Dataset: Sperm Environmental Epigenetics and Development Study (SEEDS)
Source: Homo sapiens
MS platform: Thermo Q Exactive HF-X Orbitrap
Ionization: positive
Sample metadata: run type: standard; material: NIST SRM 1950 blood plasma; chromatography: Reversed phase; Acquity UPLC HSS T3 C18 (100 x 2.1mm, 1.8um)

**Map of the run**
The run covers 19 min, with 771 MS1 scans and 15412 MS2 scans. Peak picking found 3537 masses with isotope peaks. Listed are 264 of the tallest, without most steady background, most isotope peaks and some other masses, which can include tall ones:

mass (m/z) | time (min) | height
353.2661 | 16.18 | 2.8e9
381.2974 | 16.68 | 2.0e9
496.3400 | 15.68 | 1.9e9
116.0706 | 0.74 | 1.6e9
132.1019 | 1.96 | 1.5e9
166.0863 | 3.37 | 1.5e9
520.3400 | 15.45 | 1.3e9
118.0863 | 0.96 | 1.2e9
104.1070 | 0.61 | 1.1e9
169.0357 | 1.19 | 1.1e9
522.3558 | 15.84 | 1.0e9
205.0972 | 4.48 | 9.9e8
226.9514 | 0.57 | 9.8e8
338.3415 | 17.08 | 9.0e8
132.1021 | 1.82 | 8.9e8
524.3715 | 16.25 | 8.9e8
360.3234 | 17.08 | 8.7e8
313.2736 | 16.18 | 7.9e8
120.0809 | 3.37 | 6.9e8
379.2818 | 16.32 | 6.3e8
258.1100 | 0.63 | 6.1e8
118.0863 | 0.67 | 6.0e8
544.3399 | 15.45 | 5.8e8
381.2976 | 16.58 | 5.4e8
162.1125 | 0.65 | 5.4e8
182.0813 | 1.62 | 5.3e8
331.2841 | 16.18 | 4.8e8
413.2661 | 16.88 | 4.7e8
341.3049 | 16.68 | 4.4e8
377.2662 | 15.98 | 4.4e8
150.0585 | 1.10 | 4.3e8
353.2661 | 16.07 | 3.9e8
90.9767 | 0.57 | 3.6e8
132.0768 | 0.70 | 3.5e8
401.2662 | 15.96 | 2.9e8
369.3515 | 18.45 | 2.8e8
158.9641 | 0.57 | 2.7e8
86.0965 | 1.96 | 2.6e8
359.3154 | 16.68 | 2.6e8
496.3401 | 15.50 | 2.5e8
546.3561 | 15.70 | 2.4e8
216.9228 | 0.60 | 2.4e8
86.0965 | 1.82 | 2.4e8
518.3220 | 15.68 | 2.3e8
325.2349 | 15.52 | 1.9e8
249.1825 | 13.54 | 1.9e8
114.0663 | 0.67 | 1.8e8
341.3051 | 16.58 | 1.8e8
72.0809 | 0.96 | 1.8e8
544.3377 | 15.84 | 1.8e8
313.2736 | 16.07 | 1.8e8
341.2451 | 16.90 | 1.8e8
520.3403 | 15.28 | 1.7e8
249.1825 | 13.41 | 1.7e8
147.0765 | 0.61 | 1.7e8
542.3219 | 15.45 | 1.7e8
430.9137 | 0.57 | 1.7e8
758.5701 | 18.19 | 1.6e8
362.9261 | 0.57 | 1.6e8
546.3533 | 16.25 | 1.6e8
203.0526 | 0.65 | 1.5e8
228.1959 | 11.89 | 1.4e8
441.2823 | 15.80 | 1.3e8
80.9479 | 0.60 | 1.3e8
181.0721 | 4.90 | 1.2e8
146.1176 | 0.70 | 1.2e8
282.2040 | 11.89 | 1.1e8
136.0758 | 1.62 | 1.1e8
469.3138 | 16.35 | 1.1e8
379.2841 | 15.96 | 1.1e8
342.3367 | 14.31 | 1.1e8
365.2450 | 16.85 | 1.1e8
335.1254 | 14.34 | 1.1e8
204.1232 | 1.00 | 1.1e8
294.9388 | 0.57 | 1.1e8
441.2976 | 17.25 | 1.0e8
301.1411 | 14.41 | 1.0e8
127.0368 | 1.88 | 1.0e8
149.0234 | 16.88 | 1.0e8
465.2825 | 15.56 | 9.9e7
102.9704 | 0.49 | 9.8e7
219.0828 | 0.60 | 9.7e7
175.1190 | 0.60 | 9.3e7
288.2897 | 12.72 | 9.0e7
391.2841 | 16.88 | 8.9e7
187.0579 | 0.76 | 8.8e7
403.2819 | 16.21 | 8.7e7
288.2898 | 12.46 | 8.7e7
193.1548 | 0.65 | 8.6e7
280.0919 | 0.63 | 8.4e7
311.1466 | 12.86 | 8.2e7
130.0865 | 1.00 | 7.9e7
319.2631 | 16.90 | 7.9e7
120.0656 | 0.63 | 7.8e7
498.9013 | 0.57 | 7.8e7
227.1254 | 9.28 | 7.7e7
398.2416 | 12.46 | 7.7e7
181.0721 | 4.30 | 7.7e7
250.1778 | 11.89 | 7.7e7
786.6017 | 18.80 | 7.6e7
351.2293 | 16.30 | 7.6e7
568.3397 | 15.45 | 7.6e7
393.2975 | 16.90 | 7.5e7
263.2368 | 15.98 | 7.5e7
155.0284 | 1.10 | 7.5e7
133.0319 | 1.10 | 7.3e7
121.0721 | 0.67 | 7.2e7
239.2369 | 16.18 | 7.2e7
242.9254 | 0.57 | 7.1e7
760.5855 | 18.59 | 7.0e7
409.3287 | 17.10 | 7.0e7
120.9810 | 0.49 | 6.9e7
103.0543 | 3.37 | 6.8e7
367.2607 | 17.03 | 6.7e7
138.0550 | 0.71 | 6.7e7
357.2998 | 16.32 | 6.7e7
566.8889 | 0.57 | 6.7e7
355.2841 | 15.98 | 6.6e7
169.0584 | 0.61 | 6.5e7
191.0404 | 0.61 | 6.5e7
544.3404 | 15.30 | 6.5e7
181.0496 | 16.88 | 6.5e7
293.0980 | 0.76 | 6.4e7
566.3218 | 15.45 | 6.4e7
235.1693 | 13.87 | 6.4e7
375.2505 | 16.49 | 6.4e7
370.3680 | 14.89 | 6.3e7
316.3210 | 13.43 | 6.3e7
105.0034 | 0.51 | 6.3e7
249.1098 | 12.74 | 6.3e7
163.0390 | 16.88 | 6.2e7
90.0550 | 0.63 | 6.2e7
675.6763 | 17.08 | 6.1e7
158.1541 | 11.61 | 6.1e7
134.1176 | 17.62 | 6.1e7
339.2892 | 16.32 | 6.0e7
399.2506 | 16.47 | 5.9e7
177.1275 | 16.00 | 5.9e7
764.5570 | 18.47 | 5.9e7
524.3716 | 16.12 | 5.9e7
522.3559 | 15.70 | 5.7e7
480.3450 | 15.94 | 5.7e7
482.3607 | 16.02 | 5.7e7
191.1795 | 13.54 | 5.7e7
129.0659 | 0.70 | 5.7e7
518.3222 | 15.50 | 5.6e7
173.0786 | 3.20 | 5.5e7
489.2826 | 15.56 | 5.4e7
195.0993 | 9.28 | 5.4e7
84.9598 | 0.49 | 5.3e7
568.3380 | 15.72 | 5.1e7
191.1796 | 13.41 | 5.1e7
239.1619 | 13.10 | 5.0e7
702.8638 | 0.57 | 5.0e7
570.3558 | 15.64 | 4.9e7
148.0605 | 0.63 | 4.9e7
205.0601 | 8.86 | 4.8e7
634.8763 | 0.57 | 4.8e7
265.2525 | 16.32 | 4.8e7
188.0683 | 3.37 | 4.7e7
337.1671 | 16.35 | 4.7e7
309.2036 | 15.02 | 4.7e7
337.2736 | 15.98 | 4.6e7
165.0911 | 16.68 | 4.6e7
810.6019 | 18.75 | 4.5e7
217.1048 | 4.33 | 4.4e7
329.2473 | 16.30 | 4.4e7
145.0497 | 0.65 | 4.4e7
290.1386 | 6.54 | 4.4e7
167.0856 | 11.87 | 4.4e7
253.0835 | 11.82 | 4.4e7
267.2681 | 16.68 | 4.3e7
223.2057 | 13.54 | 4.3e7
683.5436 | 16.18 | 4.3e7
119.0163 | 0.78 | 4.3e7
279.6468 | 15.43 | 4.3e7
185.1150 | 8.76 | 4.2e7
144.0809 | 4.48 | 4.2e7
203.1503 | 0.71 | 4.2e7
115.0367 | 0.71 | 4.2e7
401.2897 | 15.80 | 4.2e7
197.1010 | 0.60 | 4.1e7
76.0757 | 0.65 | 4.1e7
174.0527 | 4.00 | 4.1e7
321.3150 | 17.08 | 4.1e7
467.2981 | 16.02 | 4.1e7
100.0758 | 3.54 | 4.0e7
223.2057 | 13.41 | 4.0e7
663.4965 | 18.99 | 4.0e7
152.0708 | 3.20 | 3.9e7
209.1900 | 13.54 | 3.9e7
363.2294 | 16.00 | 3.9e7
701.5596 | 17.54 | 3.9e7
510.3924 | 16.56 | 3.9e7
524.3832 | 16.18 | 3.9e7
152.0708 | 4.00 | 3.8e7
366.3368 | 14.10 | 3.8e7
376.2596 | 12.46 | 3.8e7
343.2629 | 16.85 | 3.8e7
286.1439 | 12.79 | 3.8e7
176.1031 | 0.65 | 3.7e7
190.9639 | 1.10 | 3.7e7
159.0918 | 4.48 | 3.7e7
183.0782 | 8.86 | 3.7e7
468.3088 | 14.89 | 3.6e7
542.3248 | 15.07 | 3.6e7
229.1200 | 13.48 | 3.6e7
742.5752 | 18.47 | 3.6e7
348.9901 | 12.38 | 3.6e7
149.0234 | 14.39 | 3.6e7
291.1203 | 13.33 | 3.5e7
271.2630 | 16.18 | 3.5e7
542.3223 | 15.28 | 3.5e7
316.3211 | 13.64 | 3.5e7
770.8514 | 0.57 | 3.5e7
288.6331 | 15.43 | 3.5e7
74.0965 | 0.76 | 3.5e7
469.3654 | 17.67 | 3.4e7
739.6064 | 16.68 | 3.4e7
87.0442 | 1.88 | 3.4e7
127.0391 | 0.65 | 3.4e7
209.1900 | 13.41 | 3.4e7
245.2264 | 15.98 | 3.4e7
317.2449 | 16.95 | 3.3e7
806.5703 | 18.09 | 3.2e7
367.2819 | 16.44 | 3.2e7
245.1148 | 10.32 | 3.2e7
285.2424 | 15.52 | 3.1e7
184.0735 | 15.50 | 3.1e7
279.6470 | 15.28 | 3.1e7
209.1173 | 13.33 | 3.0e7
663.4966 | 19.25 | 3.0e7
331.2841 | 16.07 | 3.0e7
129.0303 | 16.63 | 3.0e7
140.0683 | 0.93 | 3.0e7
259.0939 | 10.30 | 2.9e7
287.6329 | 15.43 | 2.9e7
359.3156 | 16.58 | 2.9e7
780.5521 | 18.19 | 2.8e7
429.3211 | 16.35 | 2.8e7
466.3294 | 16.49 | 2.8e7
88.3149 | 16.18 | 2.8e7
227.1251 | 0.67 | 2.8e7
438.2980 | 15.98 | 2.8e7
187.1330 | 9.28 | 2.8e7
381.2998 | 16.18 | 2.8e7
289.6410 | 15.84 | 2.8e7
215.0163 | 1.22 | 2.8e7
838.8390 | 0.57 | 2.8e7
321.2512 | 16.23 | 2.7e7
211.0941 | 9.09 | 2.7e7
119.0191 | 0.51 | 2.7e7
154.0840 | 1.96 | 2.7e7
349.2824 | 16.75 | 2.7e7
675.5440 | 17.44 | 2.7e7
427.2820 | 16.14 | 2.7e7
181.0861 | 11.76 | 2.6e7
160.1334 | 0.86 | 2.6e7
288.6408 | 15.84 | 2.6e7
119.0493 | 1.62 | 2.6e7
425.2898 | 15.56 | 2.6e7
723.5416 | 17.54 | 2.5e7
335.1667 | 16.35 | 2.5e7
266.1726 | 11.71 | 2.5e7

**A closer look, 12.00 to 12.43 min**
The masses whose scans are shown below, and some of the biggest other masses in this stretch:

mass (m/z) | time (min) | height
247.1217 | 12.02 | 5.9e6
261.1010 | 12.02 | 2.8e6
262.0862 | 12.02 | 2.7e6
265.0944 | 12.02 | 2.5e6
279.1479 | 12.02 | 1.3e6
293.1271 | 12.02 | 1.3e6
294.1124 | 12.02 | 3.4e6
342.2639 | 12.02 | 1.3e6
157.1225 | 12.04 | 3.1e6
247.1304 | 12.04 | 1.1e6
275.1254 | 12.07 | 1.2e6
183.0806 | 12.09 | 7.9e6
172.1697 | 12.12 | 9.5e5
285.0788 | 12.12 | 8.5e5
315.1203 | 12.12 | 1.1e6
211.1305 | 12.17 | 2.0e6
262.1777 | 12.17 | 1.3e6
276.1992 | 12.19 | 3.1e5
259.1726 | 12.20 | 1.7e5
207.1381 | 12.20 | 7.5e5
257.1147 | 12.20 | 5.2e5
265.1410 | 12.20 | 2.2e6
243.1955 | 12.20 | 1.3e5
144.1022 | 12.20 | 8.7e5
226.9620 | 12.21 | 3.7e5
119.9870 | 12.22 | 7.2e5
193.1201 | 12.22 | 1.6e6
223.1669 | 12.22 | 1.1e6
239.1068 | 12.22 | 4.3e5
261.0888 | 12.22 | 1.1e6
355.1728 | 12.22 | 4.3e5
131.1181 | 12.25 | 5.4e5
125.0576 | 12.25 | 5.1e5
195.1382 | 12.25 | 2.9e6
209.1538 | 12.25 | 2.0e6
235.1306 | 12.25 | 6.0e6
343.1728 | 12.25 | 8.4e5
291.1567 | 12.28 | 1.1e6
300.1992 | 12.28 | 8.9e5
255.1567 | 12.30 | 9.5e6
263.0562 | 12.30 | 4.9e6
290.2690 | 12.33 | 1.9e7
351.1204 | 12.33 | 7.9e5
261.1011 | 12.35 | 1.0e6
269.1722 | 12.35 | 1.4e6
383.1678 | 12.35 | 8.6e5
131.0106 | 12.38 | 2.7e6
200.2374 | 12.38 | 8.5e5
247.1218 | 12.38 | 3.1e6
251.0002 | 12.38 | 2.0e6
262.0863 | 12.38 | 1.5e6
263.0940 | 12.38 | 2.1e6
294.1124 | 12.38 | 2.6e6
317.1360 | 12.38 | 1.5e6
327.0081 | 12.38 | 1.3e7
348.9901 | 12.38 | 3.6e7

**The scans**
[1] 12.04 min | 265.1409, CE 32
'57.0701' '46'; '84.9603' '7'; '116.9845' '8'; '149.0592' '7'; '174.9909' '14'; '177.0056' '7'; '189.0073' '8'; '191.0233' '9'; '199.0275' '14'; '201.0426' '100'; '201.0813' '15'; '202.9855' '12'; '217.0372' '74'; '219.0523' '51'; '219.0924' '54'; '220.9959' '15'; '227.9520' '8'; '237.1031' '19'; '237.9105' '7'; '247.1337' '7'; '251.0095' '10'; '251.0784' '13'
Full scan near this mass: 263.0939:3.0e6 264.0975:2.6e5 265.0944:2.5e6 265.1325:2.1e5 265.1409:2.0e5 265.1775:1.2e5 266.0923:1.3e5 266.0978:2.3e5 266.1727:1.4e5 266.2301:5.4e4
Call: Tentative composition C13H22NaO4+. Another ion of the same compound would help confirm this. Much of the strong signal is not assigned to this ion. The spectrum may be mixed.

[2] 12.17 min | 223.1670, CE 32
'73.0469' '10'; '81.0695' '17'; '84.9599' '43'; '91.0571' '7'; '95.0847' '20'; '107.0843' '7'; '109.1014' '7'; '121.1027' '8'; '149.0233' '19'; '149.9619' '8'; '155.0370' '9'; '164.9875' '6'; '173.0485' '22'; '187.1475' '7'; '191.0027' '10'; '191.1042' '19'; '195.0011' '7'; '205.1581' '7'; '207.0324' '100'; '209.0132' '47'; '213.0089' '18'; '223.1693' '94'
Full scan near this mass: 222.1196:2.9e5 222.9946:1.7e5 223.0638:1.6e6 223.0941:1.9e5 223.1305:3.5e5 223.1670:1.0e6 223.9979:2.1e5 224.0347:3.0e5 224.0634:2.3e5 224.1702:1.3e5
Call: By mass alone: 81.0695 C6H9+. The spectrum may be mixed.

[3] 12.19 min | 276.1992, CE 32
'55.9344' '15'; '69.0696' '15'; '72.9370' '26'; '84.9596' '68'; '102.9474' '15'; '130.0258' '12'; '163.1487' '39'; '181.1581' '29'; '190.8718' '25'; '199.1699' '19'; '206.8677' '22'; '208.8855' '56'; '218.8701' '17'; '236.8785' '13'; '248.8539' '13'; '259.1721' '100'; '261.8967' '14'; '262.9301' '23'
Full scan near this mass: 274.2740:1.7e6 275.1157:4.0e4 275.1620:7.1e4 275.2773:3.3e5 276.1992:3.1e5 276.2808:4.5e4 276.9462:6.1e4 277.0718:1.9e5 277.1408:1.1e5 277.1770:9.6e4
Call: Mass differences fit NH3 to 259.1721. By mass alone: 69.0696 C5H9+.

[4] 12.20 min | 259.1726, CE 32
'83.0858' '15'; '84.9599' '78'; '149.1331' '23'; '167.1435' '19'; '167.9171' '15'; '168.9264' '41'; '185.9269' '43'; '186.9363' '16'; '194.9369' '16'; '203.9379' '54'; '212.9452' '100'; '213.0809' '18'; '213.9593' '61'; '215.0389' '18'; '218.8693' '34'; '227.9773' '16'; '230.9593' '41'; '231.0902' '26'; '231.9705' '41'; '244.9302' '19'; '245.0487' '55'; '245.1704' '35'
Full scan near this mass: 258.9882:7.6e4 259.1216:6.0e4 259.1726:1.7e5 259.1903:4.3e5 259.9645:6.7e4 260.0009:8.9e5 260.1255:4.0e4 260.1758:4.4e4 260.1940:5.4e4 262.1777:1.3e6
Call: By mass alone: 167.1435 C11H19O+, 83.0858 C6H11+. The spectrum may be mixed.

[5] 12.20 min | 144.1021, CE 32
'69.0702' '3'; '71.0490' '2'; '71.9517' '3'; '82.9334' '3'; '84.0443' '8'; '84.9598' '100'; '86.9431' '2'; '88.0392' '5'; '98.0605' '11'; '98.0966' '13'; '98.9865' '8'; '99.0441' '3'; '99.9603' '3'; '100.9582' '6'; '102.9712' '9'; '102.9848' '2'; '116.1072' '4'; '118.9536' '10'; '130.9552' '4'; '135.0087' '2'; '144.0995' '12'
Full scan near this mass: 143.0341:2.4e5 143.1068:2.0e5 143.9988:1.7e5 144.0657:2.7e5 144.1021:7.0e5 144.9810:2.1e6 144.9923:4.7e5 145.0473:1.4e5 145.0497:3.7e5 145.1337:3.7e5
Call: The ion is C7H14NO2+. Much of the strong signal is not assigned to this ion.

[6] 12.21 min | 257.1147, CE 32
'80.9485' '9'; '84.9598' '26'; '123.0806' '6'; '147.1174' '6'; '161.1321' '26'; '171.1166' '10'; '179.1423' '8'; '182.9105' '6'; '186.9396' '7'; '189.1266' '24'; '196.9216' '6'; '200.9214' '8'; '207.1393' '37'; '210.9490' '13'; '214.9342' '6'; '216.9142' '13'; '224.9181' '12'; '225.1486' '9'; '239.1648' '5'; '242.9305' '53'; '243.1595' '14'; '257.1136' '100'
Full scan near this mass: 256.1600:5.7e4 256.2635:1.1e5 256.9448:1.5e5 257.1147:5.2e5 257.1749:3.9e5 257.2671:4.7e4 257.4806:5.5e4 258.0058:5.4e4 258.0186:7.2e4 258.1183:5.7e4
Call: The ion is C14H18NaO3+. Another ion of the same compound would help confirm this. The spectrum may be mixed.

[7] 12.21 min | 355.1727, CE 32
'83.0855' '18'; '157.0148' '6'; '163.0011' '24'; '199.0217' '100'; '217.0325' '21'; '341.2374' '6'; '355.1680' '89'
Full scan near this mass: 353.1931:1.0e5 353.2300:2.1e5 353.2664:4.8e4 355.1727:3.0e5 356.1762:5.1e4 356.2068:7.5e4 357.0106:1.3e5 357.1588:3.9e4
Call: By mass alone: 83.0855 C6H11+. Candidate ion formulas, none certain: C16H28NaO7+ 0.37; C22H27O2S+ 0.09.

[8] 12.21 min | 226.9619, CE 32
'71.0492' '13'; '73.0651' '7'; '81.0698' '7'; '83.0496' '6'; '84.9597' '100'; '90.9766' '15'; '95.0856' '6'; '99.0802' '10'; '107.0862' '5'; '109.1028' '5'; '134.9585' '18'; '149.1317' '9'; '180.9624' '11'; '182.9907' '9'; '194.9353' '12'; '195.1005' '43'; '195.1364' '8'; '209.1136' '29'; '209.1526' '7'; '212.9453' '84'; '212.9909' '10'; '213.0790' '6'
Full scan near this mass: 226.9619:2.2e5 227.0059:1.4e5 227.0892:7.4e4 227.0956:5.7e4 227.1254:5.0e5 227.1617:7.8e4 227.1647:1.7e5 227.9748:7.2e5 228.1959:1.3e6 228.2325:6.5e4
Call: No annotation. The spectrum may be mixed.

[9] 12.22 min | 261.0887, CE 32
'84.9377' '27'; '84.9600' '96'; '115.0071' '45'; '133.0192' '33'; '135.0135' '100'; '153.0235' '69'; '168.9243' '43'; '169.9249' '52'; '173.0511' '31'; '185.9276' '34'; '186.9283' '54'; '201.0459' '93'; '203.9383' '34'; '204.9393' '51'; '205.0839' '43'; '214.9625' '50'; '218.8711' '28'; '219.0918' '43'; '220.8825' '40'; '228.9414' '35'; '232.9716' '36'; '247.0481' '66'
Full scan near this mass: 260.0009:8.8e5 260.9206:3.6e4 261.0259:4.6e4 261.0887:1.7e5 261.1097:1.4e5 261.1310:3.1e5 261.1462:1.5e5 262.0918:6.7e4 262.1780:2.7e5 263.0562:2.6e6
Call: Tentative composition C16H14NaO2+. Another ion of the same compound would help confirm this. The spectrum may be mixed.

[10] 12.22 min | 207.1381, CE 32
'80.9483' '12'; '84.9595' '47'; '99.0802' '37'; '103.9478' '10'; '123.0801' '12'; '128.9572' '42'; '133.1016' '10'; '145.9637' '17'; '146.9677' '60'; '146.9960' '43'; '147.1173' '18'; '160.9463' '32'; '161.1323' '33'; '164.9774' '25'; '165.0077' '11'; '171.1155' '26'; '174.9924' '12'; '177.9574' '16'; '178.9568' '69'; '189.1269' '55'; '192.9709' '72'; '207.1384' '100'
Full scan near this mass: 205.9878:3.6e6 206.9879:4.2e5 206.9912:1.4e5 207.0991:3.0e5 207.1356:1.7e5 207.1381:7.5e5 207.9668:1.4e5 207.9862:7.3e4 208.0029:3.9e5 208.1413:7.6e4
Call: Tentative composition C13H19O2+. Much of the strong signal is not assigned to this ion. The spectrum may be mixed.

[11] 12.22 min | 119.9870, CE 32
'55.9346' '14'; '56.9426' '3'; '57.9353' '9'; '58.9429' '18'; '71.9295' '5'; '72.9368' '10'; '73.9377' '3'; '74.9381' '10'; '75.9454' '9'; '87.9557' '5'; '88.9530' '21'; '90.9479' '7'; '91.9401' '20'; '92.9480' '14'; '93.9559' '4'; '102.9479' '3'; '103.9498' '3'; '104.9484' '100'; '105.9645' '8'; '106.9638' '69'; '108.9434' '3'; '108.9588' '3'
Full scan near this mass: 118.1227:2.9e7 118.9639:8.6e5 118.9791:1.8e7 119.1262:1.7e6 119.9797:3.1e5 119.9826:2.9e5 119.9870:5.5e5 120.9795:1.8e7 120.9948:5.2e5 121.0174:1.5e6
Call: Reads as inorganic or metal-containing ion. The spectrum may be mixed.

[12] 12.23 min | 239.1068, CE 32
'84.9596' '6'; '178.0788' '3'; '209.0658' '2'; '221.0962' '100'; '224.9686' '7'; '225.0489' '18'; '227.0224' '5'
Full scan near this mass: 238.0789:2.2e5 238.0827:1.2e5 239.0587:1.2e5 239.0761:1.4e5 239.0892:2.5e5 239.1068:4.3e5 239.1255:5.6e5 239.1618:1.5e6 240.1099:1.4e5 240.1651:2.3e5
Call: Tentative composition C16H15O2+. The spectrum may be mixed.
Peak assignments:
  221.0962 C16H13O+

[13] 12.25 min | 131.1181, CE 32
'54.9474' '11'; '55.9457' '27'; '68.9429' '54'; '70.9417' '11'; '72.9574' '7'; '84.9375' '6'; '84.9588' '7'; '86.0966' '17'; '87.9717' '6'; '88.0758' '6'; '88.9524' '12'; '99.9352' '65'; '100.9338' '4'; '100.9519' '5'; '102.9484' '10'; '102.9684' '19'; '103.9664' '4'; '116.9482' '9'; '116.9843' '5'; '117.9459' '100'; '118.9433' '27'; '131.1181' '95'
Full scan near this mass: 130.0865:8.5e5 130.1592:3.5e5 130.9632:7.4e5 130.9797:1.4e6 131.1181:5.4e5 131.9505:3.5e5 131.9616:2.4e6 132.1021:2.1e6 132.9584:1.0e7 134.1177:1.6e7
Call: Reads as inorganic or metal-containing ion. The spectrum may be mixed.

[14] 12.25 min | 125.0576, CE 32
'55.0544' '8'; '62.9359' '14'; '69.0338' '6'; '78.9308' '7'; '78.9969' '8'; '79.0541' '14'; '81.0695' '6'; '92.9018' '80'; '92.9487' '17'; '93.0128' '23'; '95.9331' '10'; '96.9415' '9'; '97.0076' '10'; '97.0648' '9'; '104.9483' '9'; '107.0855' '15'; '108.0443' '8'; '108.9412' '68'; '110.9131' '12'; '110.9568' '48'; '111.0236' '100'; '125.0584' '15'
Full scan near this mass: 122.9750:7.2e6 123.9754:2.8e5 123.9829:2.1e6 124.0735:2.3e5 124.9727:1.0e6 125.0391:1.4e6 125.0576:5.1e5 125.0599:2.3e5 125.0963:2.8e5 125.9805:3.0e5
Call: By mass alone: 81.0695 C6H9+, 79.0541 C6H7+, 69.0338 C4H5O+, 55.0544 C4H7+. The spectrum may be mixed.

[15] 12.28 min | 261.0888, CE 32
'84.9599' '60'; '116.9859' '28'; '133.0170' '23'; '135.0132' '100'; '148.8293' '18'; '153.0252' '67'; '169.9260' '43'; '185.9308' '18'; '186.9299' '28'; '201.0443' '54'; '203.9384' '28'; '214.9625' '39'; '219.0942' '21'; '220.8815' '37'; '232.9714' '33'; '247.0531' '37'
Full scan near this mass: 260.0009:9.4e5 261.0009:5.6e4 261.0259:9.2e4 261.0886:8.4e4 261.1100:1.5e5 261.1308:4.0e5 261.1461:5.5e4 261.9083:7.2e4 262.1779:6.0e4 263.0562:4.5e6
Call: Tentative composition C16H14NaO2+. Another ion of the same compound would help confirm this. The spectrum may be mixed.

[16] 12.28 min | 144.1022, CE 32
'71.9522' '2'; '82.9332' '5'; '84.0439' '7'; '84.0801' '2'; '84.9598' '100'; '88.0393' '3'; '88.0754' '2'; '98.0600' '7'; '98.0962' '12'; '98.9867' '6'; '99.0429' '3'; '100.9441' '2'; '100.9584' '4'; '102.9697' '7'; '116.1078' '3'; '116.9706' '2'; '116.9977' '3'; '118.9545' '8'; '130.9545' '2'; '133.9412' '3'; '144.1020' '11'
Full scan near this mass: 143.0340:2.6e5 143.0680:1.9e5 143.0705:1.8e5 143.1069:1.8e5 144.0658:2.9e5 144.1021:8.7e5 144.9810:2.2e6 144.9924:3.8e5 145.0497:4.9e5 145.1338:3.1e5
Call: The ion is C7H14NO2+. Much of the strong signal is not assigned to this ion.

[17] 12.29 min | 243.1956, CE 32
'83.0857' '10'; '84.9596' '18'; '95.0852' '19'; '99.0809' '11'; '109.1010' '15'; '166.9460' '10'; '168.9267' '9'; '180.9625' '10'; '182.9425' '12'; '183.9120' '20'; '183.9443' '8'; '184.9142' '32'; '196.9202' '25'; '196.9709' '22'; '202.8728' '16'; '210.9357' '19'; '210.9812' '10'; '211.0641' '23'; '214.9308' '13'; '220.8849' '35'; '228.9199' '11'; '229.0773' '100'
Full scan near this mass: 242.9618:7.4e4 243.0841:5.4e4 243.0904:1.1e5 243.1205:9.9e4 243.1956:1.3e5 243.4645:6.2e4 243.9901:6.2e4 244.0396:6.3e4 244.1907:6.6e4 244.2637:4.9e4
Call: By mass alone: 109.1010 C8H13+, 99.0809 C6H11O+, 95.0852 C7H11+, 83.0857 C6H11+. The spectrum may be mixed.

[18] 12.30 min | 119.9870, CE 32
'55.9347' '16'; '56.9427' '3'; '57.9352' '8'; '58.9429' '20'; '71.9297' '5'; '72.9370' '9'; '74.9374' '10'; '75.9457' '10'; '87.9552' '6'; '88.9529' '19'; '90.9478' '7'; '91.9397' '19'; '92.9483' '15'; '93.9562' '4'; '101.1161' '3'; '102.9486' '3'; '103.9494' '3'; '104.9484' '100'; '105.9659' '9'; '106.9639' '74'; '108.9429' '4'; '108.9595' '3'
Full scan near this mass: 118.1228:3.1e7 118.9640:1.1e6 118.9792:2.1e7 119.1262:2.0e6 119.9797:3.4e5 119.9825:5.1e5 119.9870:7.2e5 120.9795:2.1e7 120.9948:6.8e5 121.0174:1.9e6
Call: Reads as inorganic or metal-containing ion. The spectrum may be mixed.

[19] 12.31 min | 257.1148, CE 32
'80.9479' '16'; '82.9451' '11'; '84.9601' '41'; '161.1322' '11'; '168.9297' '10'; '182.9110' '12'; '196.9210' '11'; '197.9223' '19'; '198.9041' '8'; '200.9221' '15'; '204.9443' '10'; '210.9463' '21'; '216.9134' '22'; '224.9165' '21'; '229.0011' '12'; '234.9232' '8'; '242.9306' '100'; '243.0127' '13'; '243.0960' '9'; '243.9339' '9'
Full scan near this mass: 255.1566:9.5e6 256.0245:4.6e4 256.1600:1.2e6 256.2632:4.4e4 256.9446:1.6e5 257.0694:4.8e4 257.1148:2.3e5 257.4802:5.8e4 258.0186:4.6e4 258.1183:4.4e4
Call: Reads as inorganic or metal-containing ion. The spectrum may be mixed.

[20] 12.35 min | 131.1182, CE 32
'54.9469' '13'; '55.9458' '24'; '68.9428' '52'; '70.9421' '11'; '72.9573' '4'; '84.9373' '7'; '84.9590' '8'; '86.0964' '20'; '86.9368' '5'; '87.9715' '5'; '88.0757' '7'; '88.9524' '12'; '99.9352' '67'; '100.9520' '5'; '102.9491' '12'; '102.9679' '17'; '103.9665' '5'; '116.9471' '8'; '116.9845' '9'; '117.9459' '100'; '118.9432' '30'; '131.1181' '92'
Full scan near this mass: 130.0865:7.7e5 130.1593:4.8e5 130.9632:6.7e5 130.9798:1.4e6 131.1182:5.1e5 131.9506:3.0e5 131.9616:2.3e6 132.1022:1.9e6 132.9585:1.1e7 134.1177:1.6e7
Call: Reads as inorganic or metal-containing ion. The spectrum may be mixed.

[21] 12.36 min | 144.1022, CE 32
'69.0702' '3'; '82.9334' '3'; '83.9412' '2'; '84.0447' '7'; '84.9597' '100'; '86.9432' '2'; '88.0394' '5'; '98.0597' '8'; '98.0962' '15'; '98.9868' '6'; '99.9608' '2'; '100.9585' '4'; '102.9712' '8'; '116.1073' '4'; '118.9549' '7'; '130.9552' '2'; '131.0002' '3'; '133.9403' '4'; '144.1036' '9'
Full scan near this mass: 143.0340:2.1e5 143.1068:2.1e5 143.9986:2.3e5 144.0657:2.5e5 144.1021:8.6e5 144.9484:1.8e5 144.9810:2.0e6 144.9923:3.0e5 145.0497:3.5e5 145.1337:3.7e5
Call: The ion is C7H14NO2+. Much of the strong signal is not assigned to this ion.

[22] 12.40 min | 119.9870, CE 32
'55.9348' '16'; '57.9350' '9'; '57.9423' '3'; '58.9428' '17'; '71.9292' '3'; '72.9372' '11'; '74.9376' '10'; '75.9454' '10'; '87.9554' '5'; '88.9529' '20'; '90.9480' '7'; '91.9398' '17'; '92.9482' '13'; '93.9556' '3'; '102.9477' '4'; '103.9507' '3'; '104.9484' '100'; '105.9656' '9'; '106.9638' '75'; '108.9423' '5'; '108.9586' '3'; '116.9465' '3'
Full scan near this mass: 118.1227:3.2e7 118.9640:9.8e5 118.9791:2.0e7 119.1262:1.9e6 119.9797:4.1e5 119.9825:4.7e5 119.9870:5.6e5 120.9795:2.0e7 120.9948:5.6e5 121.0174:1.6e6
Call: Reads as inorganic or metal-containing ion. The spectrum may be mixed.

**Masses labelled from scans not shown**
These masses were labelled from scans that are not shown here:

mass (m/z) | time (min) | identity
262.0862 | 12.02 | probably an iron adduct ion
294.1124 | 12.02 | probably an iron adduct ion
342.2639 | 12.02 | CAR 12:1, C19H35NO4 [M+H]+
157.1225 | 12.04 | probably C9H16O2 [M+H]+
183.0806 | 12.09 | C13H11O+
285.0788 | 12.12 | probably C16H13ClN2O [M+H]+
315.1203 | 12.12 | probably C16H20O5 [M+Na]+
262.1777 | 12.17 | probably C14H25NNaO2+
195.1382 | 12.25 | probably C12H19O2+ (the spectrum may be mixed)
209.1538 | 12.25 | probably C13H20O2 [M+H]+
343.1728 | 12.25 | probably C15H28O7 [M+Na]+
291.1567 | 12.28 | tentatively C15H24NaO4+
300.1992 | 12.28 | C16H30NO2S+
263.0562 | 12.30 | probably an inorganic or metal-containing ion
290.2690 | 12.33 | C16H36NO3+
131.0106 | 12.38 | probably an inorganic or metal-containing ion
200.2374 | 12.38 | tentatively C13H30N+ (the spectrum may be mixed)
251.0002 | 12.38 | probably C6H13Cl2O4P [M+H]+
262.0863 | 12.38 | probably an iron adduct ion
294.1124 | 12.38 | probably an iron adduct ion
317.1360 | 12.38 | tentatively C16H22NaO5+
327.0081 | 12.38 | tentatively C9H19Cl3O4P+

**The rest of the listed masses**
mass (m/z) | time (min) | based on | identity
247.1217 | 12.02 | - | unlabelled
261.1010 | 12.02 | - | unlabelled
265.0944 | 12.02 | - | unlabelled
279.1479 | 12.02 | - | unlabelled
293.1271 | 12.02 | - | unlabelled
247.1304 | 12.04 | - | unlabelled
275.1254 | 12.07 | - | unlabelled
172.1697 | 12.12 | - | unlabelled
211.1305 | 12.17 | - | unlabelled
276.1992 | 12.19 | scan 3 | unlabelled
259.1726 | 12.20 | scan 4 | unlabelled
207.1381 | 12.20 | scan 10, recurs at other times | tentatively C13H19O2+ (the spectrum may be mixed) (perhaps background, or a peak's tail)
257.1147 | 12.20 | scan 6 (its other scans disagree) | probably C14H18NaO3+ (the spectrum may be mixed)
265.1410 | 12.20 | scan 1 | tentatively C13H22NaO4+ (the spectrum may be mixed)
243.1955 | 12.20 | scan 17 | unlabelled
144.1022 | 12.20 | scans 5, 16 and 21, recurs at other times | probably C7H14NO2+ (the spectrum may be mixed) (perhaps background, or a peak's tail)
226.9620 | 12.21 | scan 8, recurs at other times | unlabelled (perhaps background, or a peak's tail)
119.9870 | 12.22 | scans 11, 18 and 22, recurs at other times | probably an inorganic or metal-containing ion (perhaps background, or a peak's tail)
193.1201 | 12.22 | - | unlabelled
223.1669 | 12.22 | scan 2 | unlabelled
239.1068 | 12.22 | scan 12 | tentatively C16H15O2+ (the spectrum may be mixed)
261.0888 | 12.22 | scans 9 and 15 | tentatively C16H14NaO2+ (the spectrum may be mixed)
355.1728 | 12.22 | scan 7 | unlabelled
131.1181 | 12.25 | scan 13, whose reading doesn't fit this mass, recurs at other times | unlabelled (perhaps background, or a peak's tail)
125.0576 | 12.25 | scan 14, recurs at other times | unlabelled (perhaps background, or a peak's tail)
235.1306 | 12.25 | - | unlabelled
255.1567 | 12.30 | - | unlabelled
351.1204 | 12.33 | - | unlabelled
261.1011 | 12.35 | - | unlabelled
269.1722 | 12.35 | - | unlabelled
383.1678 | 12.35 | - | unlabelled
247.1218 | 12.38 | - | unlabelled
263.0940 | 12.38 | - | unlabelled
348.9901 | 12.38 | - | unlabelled